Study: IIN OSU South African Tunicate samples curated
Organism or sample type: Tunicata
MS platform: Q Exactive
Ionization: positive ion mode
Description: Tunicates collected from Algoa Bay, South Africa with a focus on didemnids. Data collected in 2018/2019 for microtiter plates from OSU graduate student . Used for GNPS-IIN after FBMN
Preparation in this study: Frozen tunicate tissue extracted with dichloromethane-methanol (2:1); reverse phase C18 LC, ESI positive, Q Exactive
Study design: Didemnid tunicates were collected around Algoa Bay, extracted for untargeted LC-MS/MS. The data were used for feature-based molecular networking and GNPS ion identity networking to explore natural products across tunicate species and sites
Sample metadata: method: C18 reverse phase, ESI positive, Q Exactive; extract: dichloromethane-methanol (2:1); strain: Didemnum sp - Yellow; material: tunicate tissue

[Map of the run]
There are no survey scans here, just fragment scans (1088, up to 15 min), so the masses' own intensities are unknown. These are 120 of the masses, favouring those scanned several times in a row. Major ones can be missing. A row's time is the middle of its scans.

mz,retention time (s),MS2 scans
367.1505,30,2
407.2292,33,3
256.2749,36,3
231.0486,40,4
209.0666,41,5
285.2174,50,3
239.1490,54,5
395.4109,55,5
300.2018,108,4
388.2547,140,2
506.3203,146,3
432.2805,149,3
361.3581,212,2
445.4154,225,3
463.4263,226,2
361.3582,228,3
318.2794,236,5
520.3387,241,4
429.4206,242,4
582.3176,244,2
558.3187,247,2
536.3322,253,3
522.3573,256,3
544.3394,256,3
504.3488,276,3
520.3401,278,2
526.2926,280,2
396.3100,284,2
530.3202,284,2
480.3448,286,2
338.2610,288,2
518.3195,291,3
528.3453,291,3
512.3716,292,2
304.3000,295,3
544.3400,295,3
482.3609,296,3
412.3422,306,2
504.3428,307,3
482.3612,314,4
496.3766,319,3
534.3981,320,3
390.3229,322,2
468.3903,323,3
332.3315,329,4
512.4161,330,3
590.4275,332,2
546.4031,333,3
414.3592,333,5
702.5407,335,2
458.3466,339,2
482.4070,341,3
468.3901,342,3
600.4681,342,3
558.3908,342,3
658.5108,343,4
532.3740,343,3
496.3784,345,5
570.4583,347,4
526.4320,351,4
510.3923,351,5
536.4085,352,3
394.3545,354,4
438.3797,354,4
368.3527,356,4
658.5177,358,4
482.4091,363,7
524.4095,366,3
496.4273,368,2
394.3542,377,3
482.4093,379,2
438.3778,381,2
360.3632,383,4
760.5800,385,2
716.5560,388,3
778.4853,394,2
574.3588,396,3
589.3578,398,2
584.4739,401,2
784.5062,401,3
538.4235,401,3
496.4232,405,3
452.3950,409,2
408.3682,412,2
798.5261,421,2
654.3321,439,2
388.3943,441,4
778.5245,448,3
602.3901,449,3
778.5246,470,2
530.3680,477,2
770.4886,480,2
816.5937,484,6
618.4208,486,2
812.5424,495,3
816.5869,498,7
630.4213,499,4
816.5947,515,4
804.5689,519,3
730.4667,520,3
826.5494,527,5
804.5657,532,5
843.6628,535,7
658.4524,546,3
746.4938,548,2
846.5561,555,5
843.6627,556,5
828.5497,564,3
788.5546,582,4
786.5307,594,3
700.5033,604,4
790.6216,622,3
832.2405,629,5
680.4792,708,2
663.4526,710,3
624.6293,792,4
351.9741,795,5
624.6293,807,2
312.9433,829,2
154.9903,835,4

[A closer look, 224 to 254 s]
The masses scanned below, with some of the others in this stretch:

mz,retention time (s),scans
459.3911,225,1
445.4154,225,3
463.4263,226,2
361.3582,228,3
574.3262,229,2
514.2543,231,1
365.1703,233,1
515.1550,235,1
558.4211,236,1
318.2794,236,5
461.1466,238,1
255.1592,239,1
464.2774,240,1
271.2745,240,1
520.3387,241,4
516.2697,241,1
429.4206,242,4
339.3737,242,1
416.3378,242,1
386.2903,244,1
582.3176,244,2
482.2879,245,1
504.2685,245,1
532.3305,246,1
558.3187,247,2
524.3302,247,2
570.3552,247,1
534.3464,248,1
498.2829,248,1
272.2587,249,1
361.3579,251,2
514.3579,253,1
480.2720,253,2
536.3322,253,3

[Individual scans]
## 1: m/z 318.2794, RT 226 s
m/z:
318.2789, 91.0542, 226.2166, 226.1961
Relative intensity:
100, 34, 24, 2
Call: Ion C21H36NO+, likely [M]+ of C21H36NO; structure open. Class: Benzene and substituted derivatives.
Chance of each structure for C21H36NO [M]+:
  CC(=O)CCCCCCCCCC[N+](C)(C)Cc1ccccc1 (in silico) 0.20
  benzyl-dodecanoyl-dimethylazanium, CCCCCCCCCCCC(=O)[N+](C)(C)Cc1ccccc1 0.03
  something else 0.77
Peak assignments:
  91.0542 C7H7+
  226.2166 C14H28NO+ loss of C7H8
  318.2789 C21H36NO+ (precursor)

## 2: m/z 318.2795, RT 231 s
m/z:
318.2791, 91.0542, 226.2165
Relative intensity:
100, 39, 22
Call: Ion C21H36NO+, likely [M]+ of C21H36NO; structure open. Class: Benzene and substituted derivatives.
Chance of each structure for C21H36NO [M]+:
  CC(=O)CCCCCCCCCC[N+](C)(C)Cc1ccccc1 (in silico) 0.23
  something else 0.77
Peak assignments:
  91.0542 C7H7+
  226.2165 C14H28NO+ loss of C7H8
  318.2791 C21H36NO+ (precursor)

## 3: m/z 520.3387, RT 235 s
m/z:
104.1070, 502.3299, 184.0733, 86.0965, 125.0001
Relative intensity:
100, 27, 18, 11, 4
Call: A weak lead: LPC 18:2, C26H50NO7P, [M+H]+.
Peak assignments:
  86.0965 C5H12N+
  104.1070 C5H14NO+
  125.0001 C2H6O4P+
  502.3299 C26H49NO6P+ loss of H2O

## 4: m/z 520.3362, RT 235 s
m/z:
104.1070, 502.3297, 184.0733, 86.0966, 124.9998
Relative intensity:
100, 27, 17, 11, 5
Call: By mass alone: 104.1070 C5H14NO+, 86.0966 C5H12N+.

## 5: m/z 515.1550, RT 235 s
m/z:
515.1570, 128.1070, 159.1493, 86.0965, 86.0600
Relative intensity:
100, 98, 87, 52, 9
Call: By mass alone: 159.1493 C8H19N2O+, 128.1070 C7H14NO+, 86.0965 C5H12N+, 86.0600 C4H8NO+.

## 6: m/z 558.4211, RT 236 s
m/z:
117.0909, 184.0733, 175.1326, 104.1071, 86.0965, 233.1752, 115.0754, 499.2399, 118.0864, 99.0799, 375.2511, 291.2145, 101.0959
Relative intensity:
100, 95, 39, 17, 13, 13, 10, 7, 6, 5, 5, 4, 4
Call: By mass alone: 118.0864 C5H12NO2+, 117.0909 C6H13O2+, 115.0754 C6H11O2+, 104.1071 C5H14NO+, 86.0965 C5H12N+.

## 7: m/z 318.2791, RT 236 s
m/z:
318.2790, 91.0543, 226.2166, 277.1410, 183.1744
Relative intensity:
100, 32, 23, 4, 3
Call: Composition C21H36NO+; not identified further. Class: Benzene and substituted derivatives.
Peak assignments:
  91.0543 C7H7+
  183.1744 C12H23O+
  226.2166 C14H28NO+ loss of C7H8
  318.2790 C21H36NO+ (precursor)

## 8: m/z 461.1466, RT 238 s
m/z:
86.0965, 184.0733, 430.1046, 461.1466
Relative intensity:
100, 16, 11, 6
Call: Losses from the precursor: CH5N to 430.1046. By mass alone: 86.0965 C5H12N+. Ranked ion formulas (unconfirmed): C24H21N4O6+, score 0.13; C22H26N2O7P+, score 0.12.

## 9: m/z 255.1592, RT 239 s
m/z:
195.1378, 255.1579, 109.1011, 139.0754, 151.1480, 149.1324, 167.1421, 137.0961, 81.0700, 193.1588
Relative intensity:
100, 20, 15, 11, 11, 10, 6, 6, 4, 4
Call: Ion C14H23O4+, likely [M+H]+ of C14H22O4; structure open.
Peak assignments:
  81.0700 C6H9+
  109.1011 C8H13+
  137.0961 C9H13O+
  139.0754 C8H11O2+
  149.1324 C11H17+
  151.1480 C11H19+
  193.1588 C13H21O+ loss of CH2O3
  195.1378 C12H19O2+ loss of C2H4O2
  255.1579 C14H23O4+ (precursor)

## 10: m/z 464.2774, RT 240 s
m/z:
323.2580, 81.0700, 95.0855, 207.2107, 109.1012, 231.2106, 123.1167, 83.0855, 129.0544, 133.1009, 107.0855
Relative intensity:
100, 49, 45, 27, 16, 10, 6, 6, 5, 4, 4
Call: LPE 17:2, C22H42NO7P, [M+H]+; lysophosphatidylethanolamine by its class-specific fragments.
Peak assignments:
  81.0700 C6H9+
  83.0855 C6H11+
  95.0855 C7H11+
  107.0855 C8H11+
  109.1012 C8H13+
  123.1167 C9H15+
  129.0544 C6H9O3+
  133.1009 C10H13+
  207.2107 C15H27+
  231.2106 C17H27+
  323.2580 C20H35O3+

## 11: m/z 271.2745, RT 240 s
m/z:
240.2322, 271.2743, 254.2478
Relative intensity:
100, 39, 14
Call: Tentatively N-[3-(methylamino)propyl]dodecanamide, CCCCCCCCCCCC(=O)NCCCNC or a related isomer (C16H34N2O, [M+H]+).
Peak assignments:
  240.2322 C15H30NO+ loss of CH5N
  254.2478 C16H32NO+ loss of NH3
  271.2743 C16H35N2O+ (precursor)

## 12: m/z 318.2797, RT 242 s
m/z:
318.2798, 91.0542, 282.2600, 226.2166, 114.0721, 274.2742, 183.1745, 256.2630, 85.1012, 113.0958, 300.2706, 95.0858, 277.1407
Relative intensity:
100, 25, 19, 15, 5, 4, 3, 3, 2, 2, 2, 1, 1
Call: Ion C21H36NO+, likely [M]+ of C21H36NO; structure open. Class: Benzene and substituted derivatives.
Chance of each structure for C21H36NO [M]+:
  CCCCCCC(=O)CCCCC[N+](C)(C)Cc1ccccc1 (in silico) 0.18
  something else 0.82
Peak assignments:
  85.1012 C6H13+
  91.0542 C7H7+
  95.0858 C7H11+
  113.0958 C7H13O+
  183.1745 C12H23O+
  226.2166 C14H28NO+ loss of C7H8
  318.2798 C21H36NO+ (precursor)

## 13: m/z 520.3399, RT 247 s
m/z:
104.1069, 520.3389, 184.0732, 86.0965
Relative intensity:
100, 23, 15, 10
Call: Likely the lipid LPC 18:2 (C26H50NO7P, [M+H]+).
Peak assignments:
  86.0965 C5H12N+
  104.1069 C5H14NO+
  520.3389 C26H51NO7P+ (precursor)

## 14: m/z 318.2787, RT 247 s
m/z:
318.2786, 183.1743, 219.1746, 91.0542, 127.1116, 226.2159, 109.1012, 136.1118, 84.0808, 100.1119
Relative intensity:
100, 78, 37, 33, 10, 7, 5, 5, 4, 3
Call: Tentative composition C21H36NO+.
Peak assignments:
  84.0808 C5H10N+
  91.0542 C7H7+
  100.1119 C6H14N+
  109.1012 C8H13+
  127.1116 C8H15O+
  136.1118 C9H14N+
  183.1743 C12H23O+
  219.1746 C15H23O+ loss of C6H13N
  226.2159 C14H28NO+ loss of C7H8
  318.2786 C21H36NO+ (precursor)

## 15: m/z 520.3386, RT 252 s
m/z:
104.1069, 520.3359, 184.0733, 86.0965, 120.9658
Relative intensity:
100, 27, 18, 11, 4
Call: Ion C26H51NO7P+, likely [M+H]+ of C26H50NO7P; structure open. Class: Glycerophospholipids.
Peak assignments:
  86.0965 C5H12N+
  104.1069 C5H14NO+
  520.3359 C26H51NO7P+ (precursor)

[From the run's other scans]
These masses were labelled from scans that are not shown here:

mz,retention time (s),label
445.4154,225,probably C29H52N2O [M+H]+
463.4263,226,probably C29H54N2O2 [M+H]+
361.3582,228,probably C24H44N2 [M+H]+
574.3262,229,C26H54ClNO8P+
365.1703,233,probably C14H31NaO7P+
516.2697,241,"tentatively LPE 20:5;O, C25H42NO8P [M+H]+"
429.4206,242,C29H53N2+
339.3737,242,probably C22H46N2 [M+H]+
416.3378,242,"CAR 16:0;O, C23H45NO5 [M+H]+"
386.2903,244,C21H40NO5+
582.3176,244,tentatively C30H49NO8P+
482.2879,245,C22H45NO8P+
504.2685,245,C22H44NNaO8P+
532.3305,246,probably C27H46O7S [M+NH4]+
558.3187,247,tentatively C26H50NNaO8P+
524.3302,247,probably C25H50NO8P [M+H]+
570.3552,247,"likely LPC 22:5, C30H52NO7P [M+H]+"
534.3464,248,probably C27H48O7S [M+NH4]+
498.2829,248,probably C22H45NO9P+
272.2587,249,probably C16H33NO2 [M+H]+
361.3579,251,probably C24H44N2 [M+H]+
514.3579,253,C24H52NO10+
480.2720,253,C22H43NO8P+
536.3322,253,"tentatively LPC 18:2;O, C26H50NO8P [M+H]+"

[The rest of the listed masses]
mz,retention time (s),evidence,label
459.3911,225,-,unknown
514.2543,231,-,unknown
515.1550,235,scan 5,unknown
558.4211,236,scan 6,unknown
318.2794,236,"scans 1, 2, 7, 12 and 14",probably C21H36NO [M]+
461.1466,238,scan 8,unknown
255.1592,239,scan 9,probably C14H22O4 [M+H]+
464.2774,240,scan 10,"LPE 17:2, C22H42NO7P [M+H]+"
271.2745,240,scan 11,"tentatively N-[3-(methylamino)propyl]dodecanamide or an isomer, C16H34N2O [M+H]+, usually a lab contaminant"
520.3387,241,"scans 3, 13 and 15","likely LPC 18:2, C26H50NO7P [M+H]+"